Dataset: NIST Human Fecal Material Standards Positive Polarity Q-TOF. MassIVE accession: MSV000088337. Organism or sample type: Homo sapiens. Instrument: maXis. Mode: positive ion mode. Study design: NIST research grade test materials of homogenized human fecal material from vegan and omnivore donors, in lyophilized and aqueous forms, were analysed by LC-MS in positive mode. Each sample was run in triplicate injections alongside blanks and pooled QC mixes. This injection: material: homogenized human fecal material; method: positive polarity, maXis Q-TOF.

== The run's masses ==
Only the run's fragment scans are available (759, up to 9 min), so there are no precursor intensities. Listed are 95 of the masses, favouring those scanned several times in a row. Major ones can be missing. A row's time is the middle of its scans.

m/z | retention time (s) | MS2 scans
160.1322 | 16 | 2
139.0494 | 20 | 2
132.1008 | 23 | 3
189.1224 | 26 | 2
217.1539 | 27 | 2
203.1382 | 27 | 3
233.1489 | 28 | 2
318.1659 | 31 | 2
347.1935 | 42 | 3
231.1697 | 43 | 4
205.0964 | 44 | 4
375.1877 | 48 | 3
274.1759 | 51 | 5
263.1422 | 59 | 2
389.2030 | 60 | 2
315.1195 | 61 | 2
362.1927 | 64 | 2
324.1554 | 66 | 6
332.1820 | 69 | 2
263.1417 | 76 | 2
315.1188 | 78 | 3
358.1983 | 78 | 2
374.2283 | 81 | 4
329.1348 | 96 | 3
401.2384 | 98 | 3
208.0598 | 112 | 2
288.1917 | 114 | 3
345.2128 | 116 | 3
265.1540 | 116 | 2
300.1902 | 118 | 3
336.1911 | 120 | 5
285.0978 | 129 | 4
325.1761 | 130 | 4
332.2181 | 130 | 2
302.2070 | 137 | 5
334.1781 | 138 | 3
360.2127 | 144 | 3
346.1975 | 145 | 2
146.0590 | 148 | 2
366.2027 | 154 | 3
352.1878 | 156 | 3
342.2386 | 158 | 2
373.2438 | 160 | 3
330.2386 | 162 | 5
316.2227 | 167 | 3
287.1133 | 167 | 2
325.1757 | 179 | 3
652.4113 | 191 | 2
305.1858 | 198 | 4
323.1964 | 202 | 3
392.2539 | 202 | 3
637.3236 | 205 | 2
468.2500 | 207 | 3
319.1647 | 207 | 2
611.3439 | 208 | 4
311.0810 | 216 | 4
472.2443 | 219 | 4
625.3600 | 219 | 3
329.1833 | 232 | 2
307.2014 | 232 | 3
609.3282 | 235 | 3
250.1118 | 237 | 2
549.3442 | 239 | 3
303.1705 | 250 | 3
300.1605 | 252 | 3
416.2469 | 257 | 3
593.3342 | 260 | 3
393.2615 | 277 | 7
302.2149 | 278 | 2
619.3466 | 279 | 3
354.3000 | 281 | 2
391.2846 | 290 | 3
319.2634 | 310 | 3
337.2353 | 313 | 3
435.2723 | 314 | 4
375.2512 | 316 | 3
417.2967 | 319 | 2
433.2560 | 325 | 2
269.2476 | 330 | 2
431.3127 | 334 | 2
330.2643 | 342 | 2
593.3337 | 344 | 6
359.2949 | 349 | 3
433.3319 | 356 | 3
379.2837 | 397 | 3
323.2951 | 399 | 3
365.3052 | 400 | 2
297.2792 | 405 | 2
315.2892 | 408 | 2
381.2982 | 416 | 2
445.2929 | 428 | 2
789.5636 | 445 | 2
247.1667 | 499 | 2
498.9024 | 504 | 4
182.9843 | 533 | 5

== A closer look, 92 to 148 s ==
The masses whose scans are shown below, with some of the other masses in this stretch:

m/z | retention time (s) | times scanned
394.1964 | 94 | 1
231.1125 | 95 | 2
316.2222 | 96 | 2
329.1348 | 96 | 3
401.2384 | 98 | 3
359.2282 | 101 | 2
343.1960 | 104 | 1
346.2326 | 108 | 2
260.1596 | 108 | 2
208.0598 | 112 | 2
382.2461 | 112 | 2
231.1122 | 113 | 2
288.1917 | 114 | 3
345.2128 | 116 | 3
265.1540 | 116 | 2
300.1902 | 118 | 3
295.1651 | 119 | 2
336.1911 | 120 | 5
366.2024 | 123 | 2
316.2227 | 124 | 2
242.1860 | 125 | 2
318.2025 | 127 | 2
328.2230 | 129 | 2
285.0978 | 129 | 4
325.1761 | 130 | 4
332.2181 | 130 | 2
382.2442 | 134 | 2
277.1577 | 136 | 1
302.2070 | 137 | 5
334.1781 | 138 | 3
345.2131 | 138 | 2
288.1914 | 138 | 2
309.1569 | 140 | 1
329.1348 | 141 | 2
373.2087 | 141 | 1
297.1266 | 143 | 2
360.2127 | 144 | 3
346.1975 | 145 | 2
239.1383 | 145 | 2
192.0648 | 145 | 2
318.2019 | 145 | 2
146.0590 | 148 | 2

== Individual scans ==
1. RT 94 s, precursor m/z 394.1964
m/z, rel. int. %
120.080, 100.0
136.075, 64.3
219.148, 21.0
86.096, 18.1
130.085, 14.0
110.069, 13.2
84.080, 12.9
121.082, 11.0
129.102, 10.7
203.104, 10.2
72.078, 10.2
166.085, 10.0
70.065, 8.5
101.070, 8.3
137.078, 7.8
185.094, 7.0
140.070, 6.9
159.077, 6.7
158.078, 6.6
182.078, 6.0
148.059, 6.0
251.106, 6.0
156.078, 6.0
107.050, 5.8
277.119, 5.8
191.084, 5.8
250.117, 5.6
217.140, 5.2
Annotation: Ion C19H28N3O6+, likely [M+H]+ of C19H27N3O6; structure open.
Annotated peaks: 70.065 C4H8N+ | 84.080 C5H10N+ | 86.096 C5H12N+ | 101.070 C4H9N2O+ | 110.069 C5H8N3+ | 129.102 C6H13N2O+ | 130.085 C6H12NO2+ | 136.075 C8H10NO+ | 140.070 C7H10NO2+ | 148.059 C5H10NO4+ | 166.085 C9H12NO2+ | 191.084 C15H11+ | 203.104 C13H15O2+ | 219.148 C13H19N2O+ | 250.117 C12H16N3O3+ | 251.106 C17H15O2+

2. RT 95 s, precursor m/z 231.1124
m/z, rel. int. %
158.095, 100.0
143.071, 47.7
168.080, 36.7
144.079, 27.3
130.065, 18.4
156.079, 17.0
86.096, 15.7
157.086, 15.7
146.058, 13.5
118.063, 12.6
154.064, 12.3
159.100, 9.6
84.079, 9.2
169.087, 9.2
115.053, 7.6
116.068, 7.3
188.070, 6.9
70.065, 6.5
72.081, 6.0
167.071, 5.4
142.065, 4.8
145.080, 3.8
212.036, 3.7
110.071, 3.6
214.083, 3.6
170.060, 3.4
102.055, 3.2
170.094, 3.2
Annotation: [M+H]+ of C13H14N2O2. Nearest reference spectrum Tetrahydroharman-3-carboxylic acid, CC1NC(C(=O)O)Cc2c1[nH]c1ccccc21; the fit is partial, so an isomer is as likely.
Annotated peaks: 130.065 C9H8N+ | 142.065 C10H8N+ (C3H7NO2 lost) | 143.071 C10H9N+• | 144.079 C10H10N+ (C3H5NO2 lost) | 146.058 C9H8NO+ (C4H7NO lost) | 154.064 C11H8N+ (C2H7NO2 lost) | 156.079 C11H10N+ (C2H5NO2 lost) | 157.086 C11H11N+• | 158.095 C11H12N+ (C2H3NO2 lost) | 168.080 C12H10N+ (CH5NO2 lost) | 170.094 C12H12N+ (CH3NO2 lost) | 188.070 C11H10NO2+ (C2H5N lost)

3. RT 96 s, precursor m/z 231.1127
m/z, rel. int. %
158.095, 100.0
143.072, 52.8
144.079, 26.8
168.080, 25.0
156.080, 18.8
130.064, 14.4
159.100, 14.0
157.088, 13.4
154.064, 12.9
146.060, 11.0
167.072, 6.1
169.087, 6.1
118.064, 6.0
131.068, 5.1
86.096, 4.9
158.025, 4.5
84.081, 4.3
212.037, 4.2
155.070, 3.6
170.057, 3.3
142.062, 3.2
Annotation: Formula C13H14N2O2, ion [M+H]+. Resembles Tetrahydroharman-3-carboxylic acid (CC1NC(C(=O)O)Cc2c1[nH]c1ccccc21) but not peak for peak; possibly an isomer.
Annotated peaks: 118.064 C8H8N+ | 130.064 C9H8N+ | 143.072 C10H9N+• | 144.079 C10H10N+ (C3H5NO2 lost) | 146.060 C9H8NO+ (C4H7NO lost) | 154.064 C11H8N+ (C2H7NO2 lost) | 156.080 C11H10N+ (C2H5NO2 lost) | 157.088 C11H11N+• | 158.095 C11H12N+ (C2H3NO2 lost) | 168.080 C12H10N+ (CH5NO2 lost)

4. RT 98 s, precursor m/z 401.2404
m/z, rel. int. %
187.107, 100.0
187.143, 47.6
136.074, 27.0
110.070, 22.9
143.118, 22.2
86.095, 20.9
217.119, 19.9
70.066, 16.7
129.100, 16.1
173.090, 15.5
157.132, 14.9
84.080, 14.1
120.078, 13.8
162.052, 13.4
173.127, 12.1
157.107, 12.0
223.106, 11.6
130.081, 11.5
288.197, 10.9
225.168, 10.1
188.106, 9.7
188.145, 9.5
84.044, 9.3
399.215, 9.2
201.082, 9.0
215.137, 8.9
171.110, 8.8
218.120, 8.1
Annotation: Ion C18H33N4O6+, likely [M+H]+ of C18H32N4O6; structure open.
Annotated peaks: 70.066 C4H8N+ | 84.044 C4H6NO+ | 84.080 C5H10N+ | 86.095 C5H12N+ | 110.070 C5H8N3+ | 129.100 C6H13N2O+ | 136.074 C8H10NO+ | 143.118 C7H15N2O+ | 157.107 C6H13N4O+ | 157.132 C8H17N2O+ | 173.090 C7H13N2O3+ | 173.127 C8H17N2O2+ | 187.107 C8H15N2O3+ | 187.143 C9H19N2O2+ | 188.106 C12H14NO+ | 215.137 C10H19N2O3+ | 217.119 C12H15N3O+• | 223.106 C11H15N2O3+

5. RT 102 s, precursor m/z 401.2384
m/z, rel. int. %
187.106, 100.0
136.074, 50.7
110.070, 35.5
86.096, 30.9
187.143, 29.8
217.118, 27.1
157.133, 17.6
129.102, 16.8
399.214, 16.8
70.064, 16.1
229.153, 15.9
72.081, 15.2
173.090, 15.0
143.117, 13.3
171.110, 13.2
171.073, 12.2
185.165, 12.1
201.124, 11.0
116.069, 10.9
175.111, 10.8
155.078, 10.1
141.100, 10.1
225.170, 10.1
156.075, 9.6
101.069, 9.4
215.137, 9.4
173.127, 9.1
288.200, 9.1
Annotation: Ion C18H33N4O6+, likely [M+H]+ of C18H32N4O6; structure open.
Annotated peaks: 70.064 C4H8N+ | 72.081 C4H10N+ | 86.096 C5H12N+ | 101.069 C4H9N2O+ | 110.070 C5H8N3+ | 116.069 C5H10NO2+ | 129.102 C6H13N2O+ | 136.074 C8H10NO+ | 143.117 C7H15N2O+ | 156.075 C6H10N3O2+ | 157.133 C8H17N2O+ | 173.090 C7H13N2O3+ | 173.127 C8H17N2O2+ | 175.111 C12H15O+ | 187.106 C8H15N2O3+ | 187.143 C9H19N2O2+ | 201.124 C12H15N3+• | 215.137 C10H19N2O3+ | 217.118 C9H17N2O4+ | 225.170 C11H21N4O+ | 229.153 C11H21N2O3+

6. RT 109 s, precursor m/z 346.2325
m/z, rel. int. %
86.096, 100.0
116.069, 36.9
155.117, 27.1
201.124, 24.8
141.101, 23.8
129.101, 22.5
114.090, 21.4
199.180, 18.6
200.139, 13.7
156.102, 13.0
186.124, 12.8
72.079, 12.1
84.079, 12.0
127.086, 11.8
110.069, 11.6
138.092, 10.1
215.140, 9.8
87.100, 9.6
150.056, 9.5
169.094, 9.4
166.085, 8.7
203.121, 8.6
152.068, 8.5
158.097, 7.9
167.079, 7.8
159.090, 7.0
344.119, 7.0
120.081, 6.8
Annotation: Ion C16H32N3O5+, likely [M+H]+ of C16H31N3O5; structure open.
Annotated peaks: 72.079 C4H10N+ | 84.079 C5H10N+ | 86.096 C5H12N+ | 114.090 C6H12NO+ | 116.069 C5H10NO2+ | 127.086 C6H11N2O+ | 129.101 C6H13N2O+ | 141.101 C7H13N2O+ | 155.117 C8H15N2O+ | 159.090 C10H11N2+ | 166.085 C9H12NO2+ | 199.180 C11H23N2O+

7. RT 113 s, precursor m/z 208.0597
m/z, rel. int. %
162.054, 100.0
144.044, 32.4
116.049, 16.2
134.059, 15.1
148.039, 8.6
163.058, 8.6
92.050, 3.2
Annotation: Ion C10H10NO4+, likely [M+H]+ of C10H9NO4; structure open.
Chance of each structure for C10H9NO4 [M+H]+: 14% 2-(7-hydroxy-2-oxo-1,3-dihydroindol-3-yl)acetic acid, O=C(O)CC1C(=O)Nc2c(O)cccc21 | 5% 2-(6-hydroxy-2-oxo-1,3-dihydroindol-3-yl)acetic acid, O=C(O)CC1C(=O)Nc2cc(O)ccc21 | 3% 2-(5-hydroxy-2-oxo-1,3-dihydroindol-3-yl)acetic acid, O=C(O)CC1C(=O)Nc2ccc(O)cc21 (in silico) | 78% something else
Annotated peaks: 116.049 C8H6N+ (C2H4O4 lost) | 134.059 C8H8NO+ (C2H2O3 lost) | 144.044 C9H6NO+ (CH2O2 + H2O lost) | 148.039 C8H6NO2+ (C2H4O2 lost) | 162.054 C9H8NO2+ (CH2O2 lost)

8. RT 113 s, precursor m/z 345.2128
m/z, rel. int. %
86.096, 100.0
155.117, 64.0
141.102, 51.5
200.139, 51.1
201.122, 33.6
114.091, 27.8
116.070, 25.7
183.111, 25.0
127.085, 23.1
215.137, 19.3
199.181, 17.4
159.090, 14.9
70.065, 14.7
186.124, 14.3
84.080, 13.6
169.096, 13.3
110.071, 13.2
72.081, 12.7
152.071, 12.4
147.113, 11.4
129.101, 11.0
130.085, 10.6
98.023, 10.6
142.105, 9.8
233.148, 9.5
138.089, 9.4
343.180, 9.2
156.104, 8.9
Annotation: Ion C15H29N4O5+, likely [M+H]+ of C15H28N4O5; structure open.
Chance of each structure for C15H28N4O5 [M+H]+: 7% Asn-Leu-Val, CC(C)CC(NC(=O)C(N)CC(N)=O)C(=O)NC(C(=O)O)C(C)C | 6% Asn-Ile-Val, CCC(C)C(NC(=O)C(N)CC(N)=O)C(=O)NC(C(=O)O)C(C)C | 87% something else
Annotated peaks: 70.065 C4H8N+ | 72.081 C4H10N+ | 84.080 C5H10N+ | 86.096 C5H12N+ | 98.023 C4H4NO2+ | 110.071 C5H8N3+ | 114.091 C6H12NO+ | 116.070 C5H10NO2+ | 127.085 C6H11N2O+ | 129.101 C6H13N2O+ | 130.085 C6H12NO2+ | 138.089 C8H12NO+ | 141.102 C7H13N2O+ | 147.113 C6H15N2O2+ | 155.117 C8H15N2O+ | 159.090 C10H11N2+ | 169.096 C8H13N2O2+ | 183.111 C9H15N2O2+ | 200.139 C9H18N3O2+ | 201.122 C9H17N2O3+ | 215.137 C10H19N2O3+ | 233.148 C10H21N2O4+

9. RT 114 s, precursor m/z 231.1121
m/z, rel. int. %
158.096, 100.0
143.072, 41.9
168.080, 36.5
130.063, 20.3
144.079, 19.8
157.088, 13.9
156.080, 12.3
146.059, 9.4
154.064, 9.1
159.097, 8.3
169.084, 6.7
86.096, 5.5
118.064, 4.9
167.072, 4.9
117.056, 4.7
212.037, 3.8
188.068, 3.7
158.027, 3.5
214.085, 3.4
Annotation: Level 2: Tetrahydroharman-3-carboxylic acid | C13H14N2O2 | [M+H]+ | C1(C(=O)O)Cc2c([nH]c3ccccc23)C(C)N1 No standard was run, so an isomer is possible.
Annotated peaks: 118.064 C8H8N+ | 130.063 C9H8N+ indolylmethyl (quinolinium) | 143.072 C10H9N+• | 144.079 C10H10N+ (C3H5NO2 lost) | 146.059 C9H8NO+ (C4H7NO lost) | 154.064 C11H8N+ (C2H7NO2 lost) | 156.080 C11H10N+ (C2H5NO2 lost) | 157.088 C11H11N+• | 158.096 C11H12N+ (C2H3NO2 lost) | 168.080 C12H10N+ (CH5NO2 lost) | 188.068 C11H10NO2+ (C2H5N lost) | 214.085 C13H12NO2+ (NH3 lost)

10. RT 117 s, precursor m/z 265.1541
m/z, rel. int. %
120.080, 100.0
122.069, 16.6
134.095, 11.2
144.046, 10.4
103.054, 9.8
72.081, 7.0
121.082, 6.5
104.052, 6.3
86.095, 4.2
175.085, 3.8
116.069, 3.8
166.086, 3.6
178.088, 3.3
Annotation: Ion C14H21N2O3+, likely [M+H]+ of C14H20N2O3; structure open. Likely class: Carboxylic acids and derivatives.
Chance of each structure for C14H20N2O3 [M+H]+: 18% Phenylalanylvaline, CC(C)C(NC(=O)C(N)Cc1ccccc1)C(=O)O | 4% Valylphenylalanine, CC(C)C(N)C(=O)NC(Cc1ccccc1)C(=O)O | 78% something else
Annotated peaks: 72.081 C4H10N+ | 86.095 C5H12N+ | 103.054 C8H7+ | 134.095 C9H12N+

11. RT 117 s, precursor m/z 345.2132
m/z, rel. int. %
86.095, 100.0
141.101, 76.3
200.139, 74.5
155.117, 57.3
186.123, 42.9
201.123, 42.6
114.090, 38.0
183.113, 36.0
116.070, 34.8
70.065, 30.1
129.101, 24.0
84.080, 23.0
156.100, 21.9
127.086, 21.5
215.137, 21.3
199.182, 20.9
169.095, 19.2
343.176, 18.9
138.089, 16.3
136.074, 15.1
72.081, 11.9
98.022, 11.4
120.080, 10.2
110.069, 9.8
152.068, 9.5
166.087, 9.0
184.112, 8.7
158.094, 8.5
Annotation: Ion C15H29N4O5+, likely [M+H]+ of C15H28N4O5; structure open.
Chance of each structure for C15H28N4O5 [M+H]+: 7% Asn-Leu-Val, CC(C)CC(NC(=O)C(N)CC(N)=O)C(=O)NC(C(=O)O)C(C)C | 6% Asn-Ile-Val, CCC(C)C(NC(=O)C(N)CC(N)=O)C(=O)NC(C(=O)O)C(C)C | 87% something else
Annotated peaks: 70.065 C4H8N+ | 72.081 C4H10N+ | 84.080 C5H10N+ | 86.095 C5H12N+ | 98.022 C4H4NO2+ | 114.090 C6H12NO+ | 116.070 C5H10NO2+ | 127.086 C6H11N2O+ | 129.101 C6H13N2O+ | 136.074 C8H10NO+ | 138.089 C6H10N4+• | 141.101 C7H13N2O+ | 155.117 C8H15N2O+ | 156.100 C8H14NO2+ | 169.095 C8H13N2O2+ | 184.112 C13H14N+ | 186.123 C8H16N3O2+ | 200.139 C9H18N3O2+ | 201.123 C9H17N2O3+ | 215.137 C10H19N2O3+

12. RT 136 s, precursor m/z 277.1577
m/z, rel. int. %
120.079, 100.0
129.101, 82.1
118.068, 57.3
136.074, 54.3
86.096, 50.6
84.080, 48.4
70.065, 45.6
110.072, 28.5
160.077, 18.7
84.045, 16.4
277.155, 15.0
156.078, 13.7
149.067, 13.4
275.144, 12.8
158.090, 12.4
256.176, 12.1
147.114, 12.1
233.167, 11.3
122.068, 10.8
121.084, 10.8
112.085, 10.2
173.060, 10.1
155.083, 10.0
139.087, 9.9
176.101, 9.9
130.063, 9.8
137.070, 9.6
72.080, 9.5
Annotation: Losses from the precursor: CO2 to 233.167. Candidate ion formulas, none certain: C12H25N2O3S+, score 0.53. Top candidate: [M+H]+ of C12H24N2O3S. If C12H25N2O3S+: peaks explained: 233.167 C11H25N2OS+, 160.077 C7H14NOS+, 137.070 C7H9N2O+, 136.074 C8H10NO+, 130.063 C9H8N+, 129.101 C6H13N2O+, 118.068 C5H12NS+, 86.096 C5H12N+, 84.080 C5H10N+, 84.045 C4H6NO+, 72.080 C4H10N+, 70.065 C4H8N+.

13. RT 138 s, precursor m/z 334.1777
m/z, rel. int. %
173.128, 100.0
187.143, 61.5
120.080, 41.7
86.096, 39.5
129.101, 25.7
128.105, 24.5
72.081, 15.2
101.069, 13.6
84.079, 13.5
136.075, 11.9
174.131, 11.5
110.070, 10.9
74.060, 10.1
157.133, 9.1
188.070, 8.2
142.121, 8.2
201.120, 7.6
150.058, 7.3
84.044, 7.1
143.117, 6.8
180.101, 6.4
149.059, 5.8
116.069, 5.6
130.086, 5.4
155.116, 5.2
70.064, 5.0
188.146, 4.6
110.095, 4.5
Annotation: Ion C14H28N3O4S+, likely [M+H]+ of C14H27N3O4S; structure open. A better scan would help confirm this.
Annotated peaks: 70.064 C4H8N+ | 72.081 C4H10N+ | 74.060 C3H8NO+ | 84.044 C4H6NO+ | 84.079 C5H10N+ | 86.096 C5H12N+ | 101.069 C4H9N2O+ | 110.070 C5H8N3+ | 110.095 C7H12N+ | 116.069 C5H10NO2+ | 128.105 C7H14NO+ | 129.101 C6H13N2O+ | 130.086 C6H12NO2+ | 136.075 C8H10NO+ | 142.121 C8H16NO+ | 143.117 C7H15N2O+ | 149.059 C9H9O2+ | 150.058 C5H12NO2S+ | 155.116 C8H15N2O+ | 157.133 C8H17N2O+ | 173.128 C8H17N2O2+ | 180.101 C10H14NO2+ | 187.143 C9H19N2O2+ | 201.120 C9H17N2O3+

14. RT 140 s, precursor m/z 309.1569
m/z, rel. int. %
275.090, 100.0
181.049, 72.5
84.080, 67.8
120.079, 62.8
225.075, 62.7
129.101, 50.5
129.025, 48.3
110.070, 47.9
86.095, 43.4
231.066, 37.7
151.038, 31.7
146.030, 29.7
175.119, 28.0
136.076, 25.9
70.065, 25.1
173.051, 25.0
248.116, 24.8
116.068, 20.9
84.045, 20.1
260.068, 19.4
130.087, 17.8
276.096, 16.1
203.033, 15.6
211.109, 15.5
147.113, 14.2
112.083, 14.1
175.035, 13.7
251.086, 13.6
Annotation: Low-mass fragments fit 136.076 C8H10NO+, 86.095 C5H12N+, 84.080 C5H10N+, 84.045 C4H6NO+, 70.065 C4H8N+. Commonly read as 136.076 (tyrosine immonium), 86.095 (leucine or isoleucine immonium), 84.080 (lysine or pipecolate immonium), though other structures fit.

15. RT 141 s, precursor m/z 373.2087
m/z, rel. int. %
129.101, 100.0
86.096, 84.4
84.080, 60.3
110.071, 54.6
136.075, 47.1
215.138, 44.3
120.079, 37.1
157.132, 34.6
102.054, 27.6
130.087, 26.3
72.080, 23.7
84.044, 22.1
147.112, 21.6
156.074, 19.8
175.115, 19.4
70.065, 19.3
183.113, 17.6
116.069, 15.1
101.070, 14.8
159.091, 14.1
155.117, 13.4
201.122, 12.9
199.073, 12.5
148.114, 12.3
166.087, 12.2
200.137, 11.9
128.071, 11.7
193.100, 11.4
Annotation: Low-mass fragments fit 155.117 C8H15N2O+, 147.112 C6H15N2O2+, 136.075 C8H10NO+, 116.069 C5H10NO2+, 102.054 C4H8NO2+, 101.070 C4H9N2O+, 86.096 C5H12N+, 84.080 C5H10N+, 84.044 C4H6NO+, 72.080 C4H10N+, 70.065 C4H8N+. Commonly read as 136.075 (tyrosine immonium), 86.096 (leucine or isoleucine immonium), 84.080 (lysine or pipecolate immonium), though other structures fit.

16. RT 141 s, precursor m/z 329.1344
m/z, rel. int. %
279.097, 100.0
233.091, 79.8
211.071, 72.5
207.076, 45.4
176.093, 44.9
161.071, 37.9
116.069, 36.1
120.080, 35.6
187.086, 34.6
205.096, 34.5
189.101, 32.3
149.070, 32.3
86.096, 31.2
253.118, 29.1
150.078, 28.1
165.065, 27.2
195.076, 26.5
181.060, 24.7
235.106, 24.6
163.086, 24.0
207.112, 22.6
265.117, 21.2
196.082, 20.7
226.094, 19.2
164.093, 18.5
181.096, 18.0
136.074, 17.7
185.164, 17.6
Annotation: Reads as calcium adduct ion (CaC10H27NO8+).

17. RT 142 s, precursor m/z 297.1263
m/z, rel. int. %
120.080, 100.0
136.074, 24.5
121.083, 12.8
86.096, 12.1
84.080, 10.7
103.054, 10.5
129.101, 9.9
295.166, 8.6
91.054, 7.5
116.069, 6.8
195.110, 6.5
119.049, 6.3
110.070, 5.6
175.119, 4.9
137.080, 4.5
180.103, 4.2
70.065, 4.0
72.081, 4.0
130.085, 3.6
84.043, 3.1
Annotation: Tentatively H-Phe-Met-OH, CSCCC(NC(=O)C(N)Cc1ccccc1)C(=O)O or a related isomer (C14H20N2O3S, [M+H]+). Likely class: Carboxylic acids and derivatives.
Annotated peaks: 70.065 C4H8N+ | 84.080 C5H10N+ | 86.096 C5H12N+ | 91.054 C7H7+ | 103.054 C8H7+ | 116.069 C5H10NO2+ | 119.049 C8H7O+ | 129.101 C6H13N2O+ | 136.074 C8H10NO+ | 195.110 C10H15N2O2+

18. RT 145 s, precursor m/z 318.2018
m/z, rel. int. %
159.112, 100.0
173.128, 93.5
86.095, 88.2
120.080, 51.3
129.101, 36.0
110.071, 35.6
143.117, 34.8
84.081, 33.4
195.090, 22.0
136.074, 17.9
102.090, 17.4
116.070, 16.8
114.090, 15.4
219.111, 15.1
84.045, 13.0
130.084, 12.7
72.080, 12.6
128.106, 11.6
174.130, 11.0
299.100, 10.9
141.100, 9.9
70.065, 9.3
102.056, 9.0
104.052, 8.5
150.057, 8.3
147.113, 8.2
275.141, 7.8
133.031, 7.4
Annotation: Ion C14H28N3O5+, likely [M+H]+ of C14H27N3O5; structure open. A better scan would help confirm this.
Chance of each structure for C14H27N3O5 [M+H]+: 6% Ser-Val-Ile, CCC(C)C(NC(=O)C(NC(=O)C(N)CO)C(C)C)C(=O)O | 6% Ser-Ile-Val, CCC(C)C(NC(=O)C(N)CO)C(=O)NC(C(=O)O)C(C)C | 5% Leu-Ser-Val, CC(C)CC(N)C(=O)NC(CO)C(=O)NC(C(=O)O)C(C)C | 4% Ser-Leu-Val, CC(C)CC(NC(=O)C(N)CO)C(=O)NC(C(=O)O)C(C)C | 4% Ser-Val-Leu, CC(C)CC(NC(=O)C(NC(=O)C(N)CO)C(C)C)C(=O)O | 75% something else
Annotated peaks: 70.065 C4H8N+ | 72.080 C4H10N+ | 84.081 C5H10N+ | 86.095 C5H12N+ | 102.090 C5H12NO+ | 110.071 C5H8N3+ | 114.090 C6H12NO+ | 116.070 C5H10NO2+ | 128.106 C7H14NO+ | 129.101 C6H13N2O+ | 136.074 C8H10NO+ | 141.100 C7H13N2O+ | 143.117 C7H15N2O+ | 147.113 C6H15N2O2+ | 159.112 C7H15N2O2+ | 173.128 C8H17N2O2+ | 219.111 C12H15N2O2+

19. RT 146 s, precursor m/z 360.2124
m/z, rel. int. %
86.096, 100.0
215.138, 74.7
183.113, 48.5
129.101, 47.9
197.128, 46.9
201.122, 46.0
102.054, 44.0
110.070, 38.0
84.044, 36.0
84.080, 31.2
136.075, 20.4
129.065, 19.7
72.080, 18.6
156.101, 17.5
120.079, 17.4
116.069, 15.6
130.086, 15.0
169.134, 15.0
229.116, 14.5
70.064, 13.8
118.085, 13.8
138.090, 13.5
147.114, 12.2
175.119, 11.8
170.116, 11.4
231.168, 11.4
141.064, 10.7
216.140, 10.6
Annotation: Tentatively Glu-Val-Leu, CC(C)CC(NC(=O)C(NC(=O)C(N)CCC(=O)O)C(C)C)C(=O)O or a related isomer (C16H29N3O6, [M+H]+).
Chance of each structure for C16H29N3O6 [M+H]+: 11% Glu-Val-Leu, CC(C)CC(NC(=O)C(NC(=O)C(N)CCC(=O)O)C(C)C)C(=O)O | 9% Glu-Leu-Val, CC(C)CC(NC(=O)C(N)CCC(=O)O)C(=O)NC(C(=O)O)C(C)C | 4% Glu-Val-Ile, CCC(C)C(NC(=O)C(NC(=O)C(N)CCC(=O)O)C(C)C)C(=O)O | 4% Glu-Ile-Val, CCC(C)C(NC(=O)C(N)CCC(=O)O)C(=O)NC(C(=O)O)C(C)C | 72% something else
Annotated peaks: 70.064 C4H8N+ | 72.080 C4H10N+ | 84.044 C4H6NO+ | 84.080 C5H10N+ | 86.096 C5H12N+ | 102.054 C4H8NO2+ | 110.070 C5H8N3+ | 116.069 C5H10NO2+ | 118.085 C5H12NO2+ | 129.065 C5H9N2O2+ | 129.101 C6H13N2O+ | 130.086 C6H12NO2+ | 136.075 C8H10NO+ | 138.090 C8H12NO+ | 141.064 C6H9N2O2+ | 156.101 C8H14NO2+ | 170.116 C9H16NO2+ | 183.113 C9H15N2O2+ | 197.128 C10H17N2O2+ | 201.122 C9H17N2O3+ | 215.138 C10H19N2O3+ | 229.116 C10H17N2O4+ | 231.168 C11H23N2O3+

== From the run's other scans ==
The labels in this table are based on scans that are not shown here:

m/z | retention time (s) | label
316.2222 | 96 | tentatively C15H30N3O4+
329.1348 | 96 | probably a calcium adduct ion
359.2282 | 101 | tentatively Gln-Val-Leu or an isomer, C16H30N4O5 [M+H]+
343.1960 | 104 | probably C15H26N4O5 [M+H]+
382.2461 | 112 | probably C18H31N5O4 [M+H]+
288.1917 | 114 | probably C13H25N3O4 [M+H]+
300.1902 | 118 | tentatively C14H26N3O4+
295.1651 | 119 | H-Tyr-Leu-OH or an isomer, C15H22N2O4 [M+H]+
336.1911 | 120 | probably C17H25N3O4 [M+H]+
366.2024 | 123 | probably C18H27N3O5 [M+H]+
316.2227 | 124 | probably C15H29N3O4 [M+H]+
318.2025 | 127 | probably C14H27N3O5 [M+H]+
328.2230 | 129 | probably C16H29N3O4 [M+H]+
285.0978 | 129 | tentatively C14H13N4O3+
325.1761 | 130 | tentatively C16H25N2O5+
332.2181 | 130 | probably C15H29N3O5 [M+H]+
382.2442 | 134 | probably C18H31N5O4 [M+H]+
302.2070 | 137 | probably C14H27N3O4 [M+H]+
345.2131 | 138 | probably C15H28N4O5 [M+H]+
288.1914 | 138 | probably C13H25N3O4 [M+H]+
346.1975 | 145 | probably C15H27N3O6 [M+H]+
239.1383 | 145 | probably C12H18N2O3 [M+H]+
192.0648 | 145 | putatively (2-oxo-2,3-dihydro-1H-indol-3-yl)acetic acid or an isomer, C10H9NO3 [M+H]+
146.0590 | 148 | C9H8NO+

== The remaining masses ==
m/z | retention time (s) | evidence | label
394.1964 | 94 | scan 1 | probably C19H27N3O6 [M+H]+
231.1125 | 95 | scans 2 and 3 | tentatively Tetrahydroharman-3-carboxylic acid or an isomer, C13H14N2O2 [M+H]+
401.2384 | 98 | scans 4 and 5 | probably C18H32N4O6 [M+H]+
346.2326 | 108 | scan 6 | probably C16H31N3O5 [M+H]+
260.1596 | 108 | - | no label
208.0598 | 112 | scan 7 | probably C10H9NO4 [M+H]+
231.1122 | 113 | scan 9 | putatively Tetrahydroharman-3-carboxylic acid, C13H14N2O2 [M+H]+
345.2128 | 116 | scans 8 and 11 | probably C15H28N4O5 [M+H]+
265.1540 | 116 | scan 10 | probably C14H20N2O3 [M+H]+
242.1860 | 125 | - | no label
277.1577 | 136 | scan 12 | no label
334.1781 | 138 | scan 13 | probably C14H27N3O4S [M+H]+
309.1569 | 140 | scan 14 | no label
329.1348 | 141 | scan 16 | probably a calcium adduct ion
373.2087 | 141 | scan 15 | no label
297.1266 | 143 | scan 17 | tentatively H-Phe-Met-OH or an isomer, C14H20N2O3S [M+H]+
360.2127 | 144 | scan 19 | tentatively Glu-Val-Leu or an isomer, C16H29N3O6 [M+H]+
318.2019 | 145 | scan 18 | probably C14H27N3O5 [M+H]+